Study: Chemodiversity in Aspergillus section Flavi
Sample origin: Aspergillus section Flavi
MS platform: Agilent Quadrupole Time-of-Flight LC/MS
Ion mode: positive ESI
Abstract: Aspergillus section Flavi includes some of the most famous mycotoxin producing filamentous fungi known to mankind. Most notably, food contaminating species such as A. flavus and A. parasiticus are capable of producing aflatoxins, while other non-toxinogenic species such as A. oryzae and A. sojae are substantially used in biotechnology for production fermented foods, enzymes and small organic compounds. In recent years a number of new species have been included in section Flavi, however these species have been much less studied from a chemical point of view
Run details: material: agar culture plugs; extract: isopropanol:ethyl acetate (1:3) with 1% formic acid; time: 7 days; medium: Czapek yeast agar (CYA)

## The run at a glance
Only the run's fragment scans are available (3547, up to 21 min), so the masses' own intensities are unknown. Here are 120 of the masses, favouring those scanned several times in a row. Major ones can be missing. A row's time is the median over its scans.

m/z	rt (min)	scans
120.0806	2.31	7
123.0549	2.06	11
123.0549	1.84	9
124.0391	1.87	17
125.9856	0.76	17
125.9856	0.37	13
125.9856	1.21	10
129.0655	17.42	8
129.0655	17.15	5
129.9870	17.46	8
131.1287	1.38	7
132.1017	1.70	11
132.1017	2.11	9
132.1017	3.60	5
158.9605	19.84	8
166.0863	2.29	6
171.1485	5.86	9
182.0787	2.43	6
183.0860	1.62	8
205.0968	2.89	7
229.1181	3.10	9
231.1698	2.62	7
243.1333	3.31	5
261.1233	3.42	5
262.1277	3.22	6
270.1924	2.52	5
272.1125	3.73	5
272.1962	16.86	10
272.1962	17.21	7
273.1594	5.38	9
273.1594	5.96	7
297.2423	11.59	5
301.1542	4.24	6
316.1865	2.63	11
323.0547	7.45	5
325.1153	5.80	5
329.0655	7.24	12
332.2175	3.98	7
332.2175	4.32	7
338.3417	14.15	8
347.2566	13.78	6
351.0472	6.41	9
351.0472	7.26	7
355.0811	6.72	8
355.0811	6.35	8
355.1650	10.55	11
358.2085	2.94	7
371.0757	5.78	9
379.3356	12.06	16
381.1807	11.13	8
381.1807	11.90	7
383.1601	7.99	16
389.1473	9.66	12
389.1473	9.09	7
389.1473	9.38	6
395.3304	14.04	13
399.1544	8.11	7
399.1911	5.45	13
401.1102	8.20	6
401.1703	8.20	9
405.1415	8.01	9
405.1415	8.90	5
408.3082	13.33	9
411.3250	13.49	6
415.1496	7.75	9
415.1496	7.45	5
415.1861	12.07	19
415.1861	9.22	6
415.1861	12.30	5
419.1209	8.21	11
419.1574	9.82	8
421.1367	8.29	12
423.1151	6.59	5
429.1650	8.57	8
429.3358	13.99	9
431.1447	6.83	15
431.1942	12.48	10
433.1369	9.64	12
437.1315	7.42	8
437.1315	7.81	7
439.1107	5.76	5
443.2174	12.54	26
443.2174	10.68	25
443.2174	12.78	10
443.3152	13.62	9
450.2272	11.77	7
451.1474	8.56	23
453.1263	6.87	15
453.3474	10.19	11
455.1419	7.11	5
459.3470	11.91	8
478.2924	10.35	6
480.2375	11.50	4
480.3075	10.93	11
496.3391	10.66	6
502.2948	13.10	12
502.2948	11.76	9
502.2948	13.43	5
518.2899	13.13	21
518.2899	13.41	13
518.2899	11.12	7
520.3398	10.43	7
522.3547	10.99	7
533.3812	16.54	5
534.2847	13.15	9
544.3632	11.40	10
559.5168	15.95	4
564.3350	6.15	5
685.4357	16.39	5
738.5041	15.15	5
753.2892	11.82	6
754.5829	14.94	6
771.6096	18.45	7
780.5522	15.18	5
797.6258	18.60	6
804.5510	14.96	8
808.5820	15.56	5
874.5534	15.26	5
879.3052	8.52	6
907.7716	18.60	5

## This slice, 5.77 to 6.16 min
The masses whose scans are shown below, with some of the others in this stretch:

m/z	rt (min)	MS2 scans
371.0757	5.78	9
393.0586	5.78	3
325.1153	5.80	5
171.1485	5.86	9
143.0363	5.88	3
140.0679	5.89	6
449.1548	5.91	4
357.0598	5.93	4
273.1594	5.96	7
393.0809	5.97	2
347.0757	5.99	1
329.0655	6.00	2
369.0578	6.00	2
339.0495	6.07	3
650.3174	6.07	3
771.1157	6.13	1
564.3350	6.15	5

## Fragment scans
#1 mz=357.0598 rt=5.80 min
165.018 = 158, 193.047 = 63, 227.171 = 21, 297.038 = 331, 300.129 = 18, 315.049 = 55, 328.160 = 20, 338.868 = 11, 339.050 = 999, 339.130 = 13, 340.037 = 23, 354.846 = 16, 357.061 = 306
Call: The ion is C18H13O8+.
Assigned peaks:
- m/z 357.061 precursor
- m/z 339.050 C18H11O7+ loss of H2O
- m/z 315.049 C16H11O7+ loss of C2H2O
- m/z 297.038 C16H9O6+ loss of C2H4O2
- m/z 165.018 C8H5O4+ loss of C10H8O4

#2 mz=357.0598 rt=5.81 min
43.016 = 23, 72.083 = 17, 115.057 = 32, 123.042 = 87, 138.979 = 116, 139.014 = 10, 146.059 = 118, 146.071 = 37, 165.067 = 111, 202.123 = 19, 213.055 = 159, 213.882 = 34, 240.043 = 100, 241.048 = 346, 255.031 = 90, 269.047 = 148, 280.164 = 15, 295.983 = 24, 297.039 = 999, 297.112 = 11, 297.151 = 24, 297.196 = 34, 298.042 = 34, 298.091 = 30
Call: Tentative composition C18H13O8+. This scan alone may not settle the call.
Assigned peaks:
- m/z 297.039 C16H9O6+ loss of C2H4O2
- m/z 241.048 C14H9O4+ loss of C4H4O4
- m/z 213.055 C13H9O3+ loss of C5H4O5

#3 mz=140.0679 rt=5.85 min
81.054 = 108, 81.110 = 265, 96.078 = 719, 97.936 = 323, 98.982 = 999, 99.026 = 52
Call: Tentative composition C5H11NNaO2+. This scan alone may not settle the call. Much of the strong signal is not assigned to this ion.

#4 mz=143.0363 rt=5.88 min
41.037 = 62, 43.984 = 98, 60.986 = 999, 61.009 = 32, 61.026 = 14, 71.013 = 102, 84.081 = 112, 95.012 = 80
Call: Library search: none. No confident formula.

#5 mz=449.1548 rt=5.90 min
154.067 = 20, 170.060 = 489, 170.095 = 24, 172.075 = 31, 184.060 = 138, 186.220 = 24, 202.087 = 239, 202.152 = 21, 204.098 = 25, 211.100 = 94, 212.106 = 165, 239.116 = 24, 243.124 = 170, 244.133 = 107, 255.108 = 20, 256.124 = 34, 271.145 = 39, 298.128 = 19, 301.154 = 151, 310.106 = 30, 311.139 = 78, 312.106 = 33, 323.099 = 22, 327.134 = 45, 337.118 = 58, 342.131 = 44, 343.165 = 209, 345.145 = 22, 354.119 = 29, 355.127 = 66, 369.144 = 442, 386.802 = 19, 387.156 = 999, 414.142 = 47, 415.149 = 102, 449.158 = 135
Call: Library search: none. Tentative formulas, best first: C21H25N2O9+, score 0.69. The first would be C21H24N2O9 as [M+H]+. Under C21H25N2O9+: fragments: 387.156 C20H23N2O6+, 369.144 C20H21N2O5+, 355.127 C19H19N2O5+, 343.165 C19H23N2O4+, 337.118 C19H17N2O4+, 327.134 C18H19N2O4+, 311.139 C18H19N2O3+, 301.154 C17H21N2O3+, 244.133 C15H18NO2+, 212.106 C14H14NO+, 184.060 C8H10NO4+, 170.060 C11H8NO+.

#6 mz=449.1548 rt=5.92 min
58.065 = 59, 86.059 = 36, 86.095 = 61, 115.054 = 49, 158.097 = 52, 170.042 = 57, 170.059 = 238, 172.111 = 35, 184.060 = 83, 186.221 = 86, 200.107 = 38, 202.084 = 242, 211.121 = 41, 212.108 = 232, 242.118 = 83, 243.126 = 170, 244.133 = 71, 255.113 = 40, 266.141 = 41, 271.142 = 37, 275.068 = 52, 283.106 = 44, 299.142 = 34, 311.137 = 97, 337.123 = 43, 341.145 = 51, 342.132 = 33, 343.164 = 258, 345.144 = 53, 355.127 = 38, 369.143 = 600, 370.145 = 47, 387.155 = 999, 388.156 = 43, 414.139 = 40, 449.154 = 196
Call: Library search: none. No confident formula. By mass alone: 158.097 C11H12N+, 58.065 C3H8N+.

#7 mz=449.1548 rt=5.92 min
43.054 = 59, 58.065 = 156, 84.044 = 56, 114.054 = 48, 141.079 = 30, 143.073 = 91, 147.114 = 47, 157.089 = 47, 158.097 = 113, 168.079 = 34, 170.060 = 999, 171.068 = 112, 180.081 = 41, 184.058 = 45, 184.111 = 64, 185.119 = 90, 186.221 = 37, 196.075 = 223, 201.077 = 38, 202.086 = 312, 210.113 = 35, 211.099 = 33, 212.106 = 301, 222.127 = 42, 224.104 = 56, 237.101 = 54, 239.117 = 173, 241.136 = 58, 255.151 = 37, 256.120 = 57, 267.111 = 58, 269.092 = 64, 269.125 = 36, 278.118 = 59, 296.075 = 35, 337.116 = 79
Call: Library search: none. No confident formula. By mass alone: 84.044 C4H6NO+, 58.065 C3H8N+, 43.054 C3H7+.

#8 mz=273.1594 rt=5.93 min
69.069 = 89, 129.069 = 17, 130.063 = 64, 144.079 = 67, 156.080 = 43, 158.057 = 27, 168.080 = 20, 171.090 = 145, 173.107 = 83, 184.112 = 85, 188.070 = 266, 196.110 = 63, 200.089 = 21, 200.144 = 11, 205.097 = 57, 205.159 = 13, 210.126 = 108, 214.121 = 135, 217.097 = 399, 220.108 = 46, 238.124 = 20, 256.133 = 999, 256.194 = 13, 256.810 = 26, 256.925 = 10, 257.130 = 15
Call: Ion C16H21N2O2+, likely [M+H]+ of C16H20N2O2; structure open. Class: Indoles and derivatives.
Chance of each structure for C16H20N2O2 [M+H]+:
- 16% CC(C)=CCc1cccc2[nH]cc(CC(N)C(=O)O)c12
- 12% R-n-dmat, C=CC(C)(C)n1cc(CC(N)C(=O)O)c2ccccc21
- 4% 2-amino-3-[1-(3-methylbut-2-enyl)indol-3-yl]propanoic acid, CC(C)=CCn1cc(CC(N)C(=O)O)c2ccccc21
- 4% 7-(3-methylbut-2-enyl)-tryptophan, CC(C)=CCc1cccc2c(CC(N)C(=O)O)c[nH]c12
- 4% CC(C)=CCc1ccc2c(CC(N)C(=O)O)c[nH]c2c1
- 60% not listed
Assigned peaks:
- m/z 256.133 C16H18NO2+ loss of NH3
- m/z 217.097 C12H13N2O2+ loss of C4H8
- m/z 205.097 C11H13N2O2+ loss of C5H8
- m/z 188.070 C11H10NO2+ loss of C5H11N
- m/z 184.112 C13H14N+ loss of C3H7NO2
- m/z 173.107 C11H13N2+ loss of C5H8O2
- m/z 156.080 C11H10N+ loss of C5H11NO2
- m/z 69.069 C5H9+

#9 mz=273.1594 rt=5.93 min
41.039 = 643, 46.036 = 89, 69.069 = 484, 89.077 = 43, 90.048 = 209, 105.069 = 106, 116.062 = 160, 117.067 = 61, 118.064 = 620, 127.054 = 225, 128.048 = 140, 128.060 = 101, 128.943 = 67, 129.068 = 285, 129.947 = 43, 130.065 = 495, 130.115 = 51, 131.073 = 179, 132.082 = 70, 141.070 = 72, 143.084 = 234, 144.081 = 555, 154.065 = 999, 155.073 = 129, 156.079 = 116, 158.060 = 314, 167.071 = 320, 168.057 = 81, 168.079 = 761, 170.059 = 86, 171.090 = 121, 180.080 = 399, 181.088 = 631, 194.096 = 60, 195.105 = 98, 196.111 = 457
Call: Ion C16H21N2O2+, likely [M+H]+ of C16H20N2O2; structure open.
Chance of each structure for C16H20N2O2 [M+H]+:
- 40% CC(C)=CCc1cccc2[nH]cc(CC(N)C(=O)O)c12
- 8% 7-(3-methylbut-2-enyl)-tryptophan, CC(C)=CCc1cccc2c(CC(N)C(=O)O)c[nH]c12
- 4% C=CC(C)(C)c1cccc2c(CC(N)C(=O)O)c[nH]c12
- 4% C=CC(C)(C)c1cccc2[nH]cc(CC(N)C(=O)O)c12
- 44% not listed
Assigned peaks:
- m/z 196.111 C14H14N+ loss of C2H7NO2
- m/z 194.096 C14H12N+
- m/z 181.088 C13H11N+•
- m/z 180.080 C13H10N+
- m/z 171.090 C11H11N2+ loss of C5H10O2
- m/z 158.060 C10H8NO+ loss of C6H13NO
- m/z 155.073 C11H9N+•
- m/z 154.065 C11H8N+ loss of C5H13NO2
- m/z 144.081 C10H10N+ loss of C6H11NO2
- m/z 141.070 C11H9+ loss of C5H12N2O2
- m/z 131.073 C9H9N+•
- m/z 130.065 C9H8N+ loss of C7H13NO2
- m/z 127.054 C10H7+ loss of C6H14N2O2
- m/z 118.064 C8H8N+ loss of C8H13NO2
- m/z 116.062 C9H8+•
- m/z 105.069 C8H9+ loss of C8H12N2O2
- m/z 69.069 C5H9+
- m/z 41.039 C3H5+

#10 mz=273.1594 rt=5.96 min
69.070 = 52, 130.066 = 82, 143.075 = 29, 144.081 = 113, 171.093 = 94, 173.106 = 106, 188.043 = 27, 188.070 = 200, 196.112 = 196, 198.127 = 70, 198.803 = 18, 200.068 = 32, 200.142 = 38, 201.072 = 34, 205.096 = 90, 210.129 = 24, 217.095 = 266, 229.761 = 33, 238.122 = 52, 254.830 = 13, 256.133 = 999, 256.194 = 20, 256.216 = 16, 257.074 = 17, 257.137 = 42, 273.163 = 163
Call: Ion C16H21N2O2+, likely [M+H]+ of C16H20N2O2; structure open. Class: Indoles and derivatives.
Chance of each structure for C16H20N2O2 [M+H]+:
- 16% CC(C)=CCc1cccc2[nH]cc(CC(N)C(=O)O)c12
- 12% R-n-dmat, C=CC(C)(C)n1cc(CC(N)C(=O)O)c2ccccc21
- 4% 2-amino-3-[1-(3-methylbut-2-enyl)indol-3-yl]propanoic acid, CC(C)=CCn1cc(CC(N)C(=O)O)c2ccccc21
- 4% 7-(3-methylbut-2-enyl)-tryptophan, CC(C)=CCc1cccc2c(CC(N)C(=O)O)c[nH]c12
- 4% CC(C)=CCc1ccc2c(CC(N)C(=O)O)c[nH]c2c1
- 60% not listed
Assigned peaks:
- m/z 256.133 C16H18NO2+ loss of NH3
- m/z 238.122 C16H16NO+ loss of H2O + NH3
- m/z 205.096 C11H13N2O2+ loss of C5H8
- m/z 198.127 C14H16N+ loss of C2H5NO2
- m/z 196.112 C14H14N+ loss of C2H7NO2
- m/z 188.070 C11H10NO2+ loss of C5H11N
- m/z 173.106 C11H13N2+ loss of C5H8O2
- m/z 144.081 C10H10N+ loss of C6H11NO2
- m/z 130.066 C9H8N+ loss of C7H13NO2
- m/z 69.070 C5H9+

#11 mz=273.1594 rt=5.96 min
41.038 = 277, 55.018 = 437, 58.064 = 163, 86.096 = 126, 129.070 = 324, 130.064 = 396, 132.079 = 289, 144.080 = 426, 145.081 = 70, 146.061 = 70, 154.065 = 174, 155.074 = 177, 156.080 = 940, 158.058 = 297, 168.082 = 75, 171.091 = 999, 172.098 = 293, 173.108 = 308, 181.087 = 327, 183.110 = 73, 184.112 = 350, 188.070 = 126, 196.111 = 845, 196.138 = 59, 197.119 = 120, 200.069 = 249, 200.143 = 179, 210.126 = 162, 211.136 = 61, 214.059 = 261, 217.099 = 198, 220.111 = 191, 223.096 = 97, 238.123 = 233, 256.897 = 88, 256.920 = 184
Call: Ion C16H21N2O2+, likely [M+H]+ of C16H20N2O2; structure open.
Chance of each structure for C16H20N2O2 [M+H]+:
- 10% CC(C)=CCc1cccc2[nH]cc(CC(N)C(=O)O)c12
- 4% CC(C)CC1NC(C(=O)O)Cc2c1[nH]c1ccccc21
- 3% CCCC1NC(C(=O)OC)Cc2c1[nH]c1ccccc21
- 83% not listed
Assigned peaks:
- m/z 238.123 C16H16NO+ loss of H2O + NH3
- m/z 220.111 C16H14N+ loss of 2 H2O + NH3
- m/z 200.143 C14H18N+ loss of C2H3NO2
- m/z 197.119 C14H15N+•
- m/z 196.111 C14H14N+ loss of C2H7NO2
- m/z 188.070 C11H10NO2+ loss of C5H11N
- m/z 184.112 C13H14N+ loss of C3H7NO2
- m/z 173.108 C11H13N2+ loss of C5H8O2
- m/z 171.091 C11H11N2+ loss of C5H10O2
- m/z 156.080 C11H10N+ loss of C5H11NO2
- m/z 154.065 C11H8N+ loss of C5H13NO2
- m/z 146.061 C9H8NO+ loss of C7H13NO
- m/z 144.080 C10H10N+ loss of C6H11NO2
- m/z 130.064 C9H8N+ loss of C7H13NO2
- m/z 129.070 C10H9+ loss of C6H12N2O2
- m/z 86.096 C5H12N+ loss of C11H9NO2
- m/z 55.018 C3H3O+
- m/z 41.038 C3H5+

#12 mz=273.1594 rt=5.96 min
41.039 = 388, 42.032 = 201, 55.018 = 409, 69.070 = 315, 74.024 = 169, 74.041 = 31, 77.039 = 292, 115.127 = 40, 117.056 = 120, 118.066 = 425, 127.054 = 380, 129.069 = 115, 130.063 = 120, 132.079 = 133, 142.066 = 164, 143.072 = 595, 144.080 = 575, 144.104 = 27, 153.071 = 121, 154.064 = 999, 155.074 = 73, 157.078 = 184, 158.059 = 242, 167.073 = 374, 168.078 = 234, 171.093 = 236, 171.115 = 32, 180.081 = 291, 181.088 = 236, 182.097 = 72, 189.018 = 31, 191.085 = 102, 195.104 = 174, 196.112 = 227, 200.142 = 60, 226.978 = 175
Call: Ion C16H21N2O2+, likely [M+H]+ of C16H20N2O2; structure open.
Chance of each structure for C16H20N2O2 [M+H]+:
- 40% CC(C)=CCc1cccc2[nH]cc(CC(N)C(=O)O)c12
- 8% 7-(3-methylbut-2-enyl)-tryptophan, CC(C)=CCc1cccc2c(CC(N)C(=O)O)c[nH]c12
- 4% C=CC(C)(C)c1cccc2c(CC(N)C(=O)O)c[nH]c12
- 4% C=CC(C)(C)c1cccc2[nH]cc(CC(N)C(=O)O)c12
- 44% not listed
Assigned peaks:
- m/z 196.112 C14H14N+ loss of C2H7NO2
- m/z 195.104 C14H13N+•
- m/z 191.085 C15H11+
- m/z 181.088 C13H11N+•
- m/z 180.081 C13H10N+
- m/z 167.073 C12H9N+•
- m/z 154.064 C11H8N+ loss of C5H13NO2
- m/z 144.080 C10H10N+ loss of C6H11NO2
- m/z 143.072 C10H9N+•
- m/z 129.069 C10H9+ loss of C6H12N2O2
- m/z 127.054 C10H7+ loss of C6H14N2O2
- m/z 118.066 C8H8N+ loss of C8H13NO2
- m/z 77.039 C6H5+ loss of C10H16N2O2
- m/z 74.024 C2H4NO2+ loss of C14H17N
- m/z 69.070 C5H9+
- m/z 55.018 C3H3O+
- m/z 41.039 C3H5+

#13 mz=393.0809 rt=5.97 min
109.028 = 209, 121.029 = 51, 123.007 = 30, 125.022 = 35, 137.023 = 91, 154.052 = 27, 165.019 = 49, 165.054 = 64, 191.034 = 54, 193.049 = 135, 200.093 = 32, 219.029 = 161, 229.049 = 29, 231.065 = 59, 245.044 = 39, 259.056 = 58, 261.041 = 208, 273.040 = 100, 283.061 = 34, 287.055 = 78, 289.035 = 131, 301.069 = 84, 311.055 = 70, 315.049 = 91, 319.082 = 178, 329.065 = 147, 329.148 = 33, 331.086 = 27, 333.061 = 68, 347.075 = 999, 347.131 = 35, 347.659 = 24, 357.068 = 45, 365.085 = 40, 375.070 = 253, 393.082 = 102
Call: The ion is C18H17O10+.
Assigned peaks:
- m/z 393.082 precursor
- m/z 375.070 C18H15O9+ loss of H2O
- m/z 365.085 C17H17O9+ loss of CO
- m/z 347.075 C17H15O8+ loss of CH2O2
- m/z 333.061 C16H13O8+ loss of C2H4O2
- m/z 329.065 C17H13O7+ loss of CH2O2 + H2O
- m/z 319.082 C16H15O7+ loss of C2H2O3
- m/z 315.049 C16H11O7+ loss of C2H6O3
- m/z 311.055 C17H11O6+
- m/z 301.069 C16H13O6+ loss of C2H4O4
- m/z 289.035 C14H9O7+ loss of C4H8O3
- m/z 287.055 C15H11O6+ loss of C3H6O4
- m/z 273.040 C14H9O6+ loss of C4H8O4
- m/z 231.065 C13H11O4+ loss of C5H6O6
- m/z 219.029 C11H7O5+ loss of C7H10O5
- m/z 193.049 C10H9O4+
- m/z 191.034 C10H7O4+
- m/z 165.054 C9H9O3+
- m/z 165.019 C8H5O4+
- m/z 137.023 C7H5O3+
- m/z 121.029 C7H5O2+
- m/z 109.028 C6H5O2+

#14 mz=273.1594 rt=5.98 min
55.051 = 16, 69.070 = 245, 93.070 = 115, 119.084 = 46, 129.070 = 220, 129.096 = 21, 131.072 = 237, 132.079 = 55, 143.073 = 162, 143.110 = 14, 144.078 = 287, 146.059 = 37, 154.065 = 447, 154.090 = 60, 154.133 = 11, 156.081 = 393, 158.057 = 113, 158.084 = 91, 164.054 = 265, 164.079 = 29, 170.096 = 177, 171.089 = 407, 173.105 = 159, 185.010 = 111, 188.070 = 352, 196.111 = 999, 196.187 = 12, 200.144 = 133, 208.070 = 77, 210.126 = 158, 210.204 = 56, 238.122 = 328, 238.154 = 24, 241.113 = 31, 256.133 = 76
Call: Tentative composition C16H21N2O2+.
Chance of each structure for C16H20N2O2 [M+H]+:
- 32% CC(C)=CCc1cccc2[nH]cc(CC(N)C(=O)O)c12
- 16% 7-(3-methylbut-2-enyl)-tryptophan, CC(C)=CCc1cccc2c(CC(N)C(=O)O)c[nH]c12
- 7% CC(C)=CCc1[nH]c2ccccc2c1CC(N)C(=O)O
- 45% not listed
Assigned peaks:
- m/z 256.133 C16H18NO2+ loss of NH3
- m/z 238.122 C16H16NO+ loss of H2O + NH3
- m/z 200.144 C14H18N+ loss of C2H3NO2
- m/z 196.111 C14H14N+ loss of C2H7NO2
- m/z 188.070 C11H10NO2+ loss of C5H11N
- m/z 170.096 C12H12N+ loss of C4H9NO2
- m/z 156.081 C11H10N+ loss of C5H11NO2
- m/z 154.065 C11H8N+ loss of C5H13NO2
- m/z 143.073 C10H9N+•
- m/z 131.072 C9H9N+•
- m/z 129.070 C10H9+ loss of C6H12N2O2
- m/z 93.070 C7H9+ loss of C9H12N2O2
- m/z 69.070 C5H9+

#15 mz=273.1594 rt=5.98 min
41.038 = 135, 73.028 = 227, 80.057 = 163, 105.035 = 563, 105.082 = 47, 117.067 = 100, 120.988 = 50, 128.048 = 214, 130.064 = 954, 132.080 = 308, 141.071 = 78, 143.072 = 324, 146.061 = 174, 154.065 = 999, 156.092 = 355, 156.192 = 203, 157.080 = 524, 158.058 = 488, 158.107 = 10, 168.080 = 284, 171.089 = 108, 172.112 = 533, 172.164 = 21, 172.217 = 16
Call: Ion C16H21N2O2+, likely [M+H]+ of C16H20N2O2; structure open.

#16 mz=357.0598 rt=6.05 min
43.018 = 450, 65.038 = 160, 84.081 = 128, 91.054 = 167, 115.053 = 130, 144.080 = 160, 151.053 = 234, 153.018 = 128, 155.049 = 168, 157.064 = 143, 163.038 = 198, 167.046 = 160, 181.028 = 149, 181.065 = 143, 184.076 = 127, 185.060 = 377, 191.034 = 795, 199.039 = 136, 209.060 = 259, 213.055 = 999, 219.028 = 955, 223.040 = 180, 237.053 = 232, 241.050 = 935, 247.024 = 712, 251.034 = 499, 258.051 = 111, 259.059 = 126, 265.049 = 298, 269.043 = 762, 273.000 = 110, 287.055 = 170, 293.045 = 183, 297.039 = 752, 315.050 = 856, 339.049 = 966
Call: The ion is best explained as C18H13O8+.
Assigned peaks:
- m/z 339.049 C18H11O7+ loss of H2O
- m/z 315.050 C16H11O7+ loss of C2H2O
- m/z 297.039 C16H9O6+ loss of C2H4O2
- m/z 293.045 C17H9O5+ loss of CH2O2 + H2O
- m/z 287.055 C15H11O6+ loss of C3H2O2
- m/z 269.043 C15H9O5+ loss of C3H4O3
- m/z 265.049 C16H9O4+ loss of C2H4O4
- m/z 259.059 C14H11O5+ loss of C4H2O3
- m/z 247.024 C12H7O6+ loss of C6H6O2
- m/z 241.050 C14H9O4+ loss of C4H4O4
- m/z 219.028 C11H7O5+ loss of C7H6O3
- m/z 213.055 C13H9O3+ loss of C5H4O5
- m/z 209.060 C14H9O2+ loss of C4H4O6
- m/z 199.039 C12H7O3+ loss of C6H6O5
- m/z 191.034 C10H7O4+ loss of C8H6O4
- m/z 185.060 C12H9O2+ loss of C6H4O6
- m/z 181.065 C13H9O+ loss of C5H4O7
- m/z 163.038 C9H7O3+ loss of C9H6O5
- m/z 157.064 C11H9O+ loss of C7H4O7
- m/z 155.049 C11H7O+
- m/z 153.018 C7H5O4+
- m/z 151.053 C12H7+
- m/z 115.053 C9H7+
- m/z 91.054 C7H7+
- m/z 65.038 C5H5+
- m/z 43.018 C2H3O+

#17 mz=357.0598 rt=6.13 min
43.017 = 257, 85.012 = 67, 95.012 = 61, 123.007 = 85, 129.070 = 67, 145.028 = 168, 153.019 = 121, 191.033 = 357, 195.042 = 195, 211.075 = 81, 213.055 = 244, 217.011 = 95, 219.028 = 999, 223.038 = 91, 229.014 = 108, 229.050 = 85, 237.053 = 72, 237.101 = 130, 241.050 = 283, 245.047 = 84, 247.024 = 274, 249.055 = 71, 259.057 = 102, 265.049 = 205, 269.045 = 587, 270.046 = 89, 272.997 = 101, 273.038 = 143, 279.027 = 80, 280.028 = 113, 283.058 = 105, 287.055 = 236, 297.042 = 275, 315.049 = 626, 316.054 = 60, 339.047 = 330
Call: Ion C18H13O8+, likely [M+H]+ of C18H12O8; structure open.
Assigned peaks:
- m/z 315.049 C16H11O7+ loss of C2H2O
- m/z 287.055 C15H11O6+ loss of C3H2O2
- m/z 283.058 C16H11O5+ loss of C2H2O3
- m/z 273.038 C14H9O6+ loss of C4H4O2
- m/z 269.045 C15H9O5+ loss of C3H4O3
- m/z 265.049 C16H9O4+ loss of C2H4O4
- m/z 249.055 C16H9O3+ loss of C2H4O5
- m/z 247.024 C12H7O6+ loss of C6H6O2
- m/z 241.050 C14H9O4+ loss of C4H4O4
- m/z 229.050 C13H9O4+ loss of C5H4O4
- m/z 219.028 C11H7O5+ loss of C7H6O3
- m/z 213.055 C13H9O3+ loss of C5H4O5
- m/z 211.075 C14H11O2+ loss of C4H2O6
- m/z 191.033 C10H7O4+ loss of C8H6O4
- m/z 153.019 C7H5O4+
- m/z 145.028 C9H5O2+
- m/z 129.070 C10H9+
- m/z 95.012 C5H3O2+
- m/z 43.017 C2H3O+

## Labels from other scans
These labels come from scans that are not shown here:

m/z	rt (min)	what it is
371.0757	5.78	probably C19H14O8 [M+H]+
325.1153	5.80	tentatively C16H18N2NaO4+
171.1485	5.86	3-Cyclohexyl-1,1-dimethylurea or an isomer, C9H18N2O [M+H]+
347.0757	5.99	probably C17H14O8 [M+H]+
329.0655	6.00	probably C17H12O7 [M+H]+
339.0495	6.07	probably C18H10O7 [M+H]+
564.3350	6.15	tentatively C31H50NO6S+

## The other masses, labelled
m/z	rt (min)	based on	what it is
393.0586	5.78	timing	probably [M+Na]+ of the molecule that gives 371.0757 (C19H14O8)
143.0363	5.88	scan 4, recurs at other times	unassigned (perhaps background, or a peak's tail)
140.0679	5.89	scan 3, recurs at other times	tentatively C5H11NNaO2+ (the spectrum may be mixed) (perhaps background, or a peak's tail)
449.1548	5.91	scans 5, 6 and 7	unassigned
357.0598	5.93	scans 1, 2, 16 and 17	probably C18H12O8 [M+H]+
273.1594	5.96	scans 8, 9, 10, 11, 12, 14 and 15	probably C16H20N2O2 [M+H]+
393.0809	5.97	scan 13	C18H17O10+
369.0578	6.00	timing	probably [M+Na]+ of the molecule that gives 347.0757 (C17H14O8)
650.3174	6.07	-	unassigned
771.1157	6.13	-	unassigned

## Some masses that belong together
- At 5.78 min, 2 masses probably come from one molecule, C19H14O8: 371.0757 [M+H]+ and 393.0586 [M+Na]+.
- At 5.99 min, 2 masses probably come from one molecule, C17H14O8: 347.0757 [M+H]+ and 369.0578 [M+Na]+.